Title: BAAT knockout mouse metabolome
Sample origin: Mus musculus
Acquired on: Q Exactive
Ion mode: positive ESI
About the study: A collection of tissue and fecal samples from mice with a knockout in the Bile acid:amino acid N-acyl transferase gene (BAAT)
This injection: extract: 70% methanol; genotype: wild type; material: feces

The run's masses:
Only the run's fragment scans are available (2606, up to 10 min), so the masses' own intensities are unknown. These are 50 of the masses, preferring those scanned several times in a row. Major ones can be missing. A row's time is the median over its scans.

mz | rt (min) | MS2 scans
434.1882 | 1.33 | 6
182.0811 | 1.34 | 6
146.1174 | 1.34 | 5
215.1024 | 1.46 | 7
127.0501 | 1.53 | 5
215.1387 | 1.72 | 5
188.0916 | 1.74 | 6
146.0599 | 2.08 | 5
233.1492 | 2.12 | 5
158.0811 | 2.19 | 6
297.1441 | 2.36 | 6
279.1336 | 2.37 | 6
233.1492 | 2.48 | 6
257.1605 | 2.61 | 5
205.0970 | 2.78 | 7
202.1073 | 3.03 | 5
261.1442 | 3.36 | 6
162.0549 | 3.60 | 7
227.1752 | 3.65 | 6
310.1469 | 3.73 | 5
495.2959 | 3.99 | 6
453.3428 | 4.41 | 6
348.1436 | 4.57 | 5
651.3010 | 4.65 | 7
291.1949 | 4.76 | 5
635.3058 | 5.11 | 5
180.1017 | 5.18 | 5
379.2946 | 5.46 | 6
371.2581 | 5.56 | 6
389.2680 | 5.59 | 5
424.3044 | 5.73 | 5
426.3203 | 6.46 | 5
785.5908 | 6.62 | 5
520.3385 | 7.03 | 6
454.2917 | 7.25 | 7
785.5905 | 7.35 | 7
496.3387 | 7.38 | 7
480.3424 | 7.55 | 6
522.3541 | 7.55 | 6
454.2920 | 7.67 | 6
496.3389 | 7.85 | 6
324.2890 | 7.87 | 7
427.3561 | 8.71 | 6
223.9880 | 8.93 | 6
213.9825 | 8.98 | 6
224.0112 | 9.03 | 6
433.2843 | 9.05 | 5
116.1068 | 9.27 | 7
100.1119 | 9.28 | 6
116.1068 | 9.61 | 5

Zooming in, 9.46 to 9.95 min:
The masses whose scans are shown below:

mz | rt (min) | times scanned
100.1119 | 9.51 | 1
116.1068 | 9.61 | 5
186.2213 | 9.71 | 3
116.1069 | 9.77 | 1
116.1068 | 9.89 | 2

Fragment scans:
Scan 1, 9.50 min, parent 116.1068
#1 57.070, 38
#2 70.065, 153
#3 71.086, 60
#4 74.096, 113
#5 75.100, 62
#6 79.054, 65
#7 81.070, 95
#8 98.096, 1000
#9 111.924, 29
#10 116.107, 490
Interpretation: The ion is C6H14NO+. Estimated probability 1.00. Class: Organooxygen compounds.
Peaks:
  m/z 70.065 C4H8N+
  m/z 71.086 C5H11+
  m/z 74.096 C4H12N+
  m/z 81.070 C6H9+
  m/z 98.096 C6H12N+
  m/z 116.107 C6H14NO+ precursor

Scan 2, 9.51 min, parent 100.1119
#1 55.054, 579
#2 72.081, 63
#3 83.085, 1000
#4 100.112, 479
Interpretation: The ion is C6H14N+. Estimated probability 1.00.
Peaks:
  m/z 55.054 C4H7+
  m/z 72.081 C4H10N+
  m/z 83.085 C6H11+
  m/z 100.112 C6H14N+ precursor

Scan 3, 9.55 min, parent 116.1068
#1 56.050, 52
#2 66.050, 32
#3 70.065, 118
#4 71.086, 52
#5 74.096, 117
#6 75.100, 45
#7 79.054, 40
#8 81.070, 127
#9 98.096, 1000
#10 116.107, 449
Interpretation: The ion is C6H14NO+. Estimated probability 1.00.
Peaks:
  m/z 56.050 C3H6N+
  m/z 70.065 C4H8N+
  m/z 71.086 C5H11+
  m/z 74.096 C4H12N+
  m/z 81.070 C6H9+
  m/z 98.096 C6H12N+
  m/z 116.107 C6H14NO+ precursor

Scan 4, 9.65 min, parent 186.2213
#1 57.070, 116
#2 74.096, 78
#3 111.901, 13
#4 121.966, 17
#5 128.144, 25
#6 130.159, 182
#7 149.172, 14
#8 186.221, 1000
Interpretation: The ion is C12H28N+. Estimated probability 1.00. Class: Organonitrogen compounds.
Peaks:
  m/z 57.070 C4H9+
  m/z 74.096 C4H12N+
  m/z 128.144 C8H18N+
  m/z 130.159 C8H20N+
  m/z 186.221 C12H28N+ precursor

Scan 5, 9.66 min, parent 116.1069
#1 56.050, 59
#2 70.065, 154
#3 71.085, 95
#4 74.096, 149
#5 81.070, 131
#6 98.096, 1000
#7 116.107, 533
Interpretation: The ion is C6H14NO+. Estimated probability 1.00.
Peaks:
  m/z 56.050 C3H6N+
  m/z 70.065 C4H8N+
  m/z 71.085 C5H11+
  m/z 74.096 C4H12N+
  m/z 81.070 C6H9+
  m/z 98.096 C6H12N+
  m/z 116.107 C6H14NO+ precursor

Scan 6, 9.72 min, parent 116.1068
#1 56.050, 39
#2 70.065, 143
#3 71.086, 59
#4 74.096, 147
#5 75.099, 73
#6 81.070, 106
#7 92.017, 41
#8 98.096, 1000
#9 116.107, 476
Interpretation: The ion is C6H14NO+. Estimated probability 1.00. Class: Organooxygen compounds.
Peaks:
  m/z 70.065 C4H8N+
  m/z 71.086 C5H11+
  m/z 74.096 C4H12N+
  m/z 81.070 C6H9+
  m/z 98.096 C6H12N+
  m/z 116.107 C6H14NO+ precursor

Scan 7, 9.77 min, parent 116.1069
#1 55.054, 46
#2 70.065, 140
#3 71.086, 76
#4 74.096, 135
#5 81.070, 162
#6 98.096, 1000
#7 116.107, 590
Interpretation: The ion is C6H14NO+. Estimated probability 1.00.
Peaks:
  m/z 55.054 C4H7+
  m/z 70.065 C4H8N+
  m/z 71.086 C5H11+
  m/z 74.096 C4H12N+
  m/z 81.070 C6H9+
  m/z 98.096 C6H12N+
  m/z 116.107 C6H14NO+ precursor

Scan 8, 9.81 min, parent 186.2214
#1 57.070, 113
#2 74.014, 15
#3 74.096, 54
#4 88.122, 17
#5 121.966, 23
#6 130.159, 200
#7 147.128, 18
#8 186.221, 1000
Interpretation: The ion is C12H28N+. Estimated probability 1.00.
Peaks:
  m/z 57.070 C4H9+
  m/z 74.096 C4H12N+
  m/z 130.159 C8H20N+
  m/z 186.221 C12H28N+ precursor

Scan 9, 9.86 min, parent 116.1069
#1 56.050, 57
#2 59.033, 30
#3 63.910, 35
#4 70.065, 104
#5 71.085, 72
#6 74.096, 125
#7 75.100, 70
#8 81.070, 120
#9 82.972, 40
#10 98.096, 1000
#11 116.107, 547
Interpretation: The ion is C6H14NO+. Estimated probability 1.00. Class: Organooxygen compounds.
Peaks:
  m/z 56.050 C3H6N+
  m/z 70.065 C4H8N+
  m/z 71.085 C5H11+
  m/z 74.096 C4H12N+
  m/z 81.070 C6H9+
  m/z 98.096 C6H12N+
  m/z 116.107 C6H14NO+ precursor

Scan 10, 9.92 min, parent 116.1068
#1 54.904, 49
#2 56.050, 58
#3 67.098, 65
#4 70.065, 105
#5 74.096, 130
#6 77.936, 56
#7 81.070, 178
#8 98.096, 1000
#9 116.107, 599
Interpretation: The ion is C6H14NO+. Estimated probability 1.00.
Peaks:
  m/z 56.050 C3H6N+
  m/z 70.065 C4H8N+
  m/z 74.096 C4H12N+
  m/z 81.070 C6H9+
  m/z 98.096 C6H12N+
  m/z 116.107 C6H14NO+ precursor

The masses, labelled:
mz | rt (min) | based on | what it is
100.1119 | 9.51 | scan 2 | C6H14N+
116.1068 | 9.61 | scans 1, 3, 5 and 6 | C6H14NO+
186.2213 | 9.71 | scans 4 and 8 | C12H28N+
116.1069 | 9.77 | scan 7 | C6H14NO+
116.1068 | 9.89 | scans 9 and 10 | C6H14NO+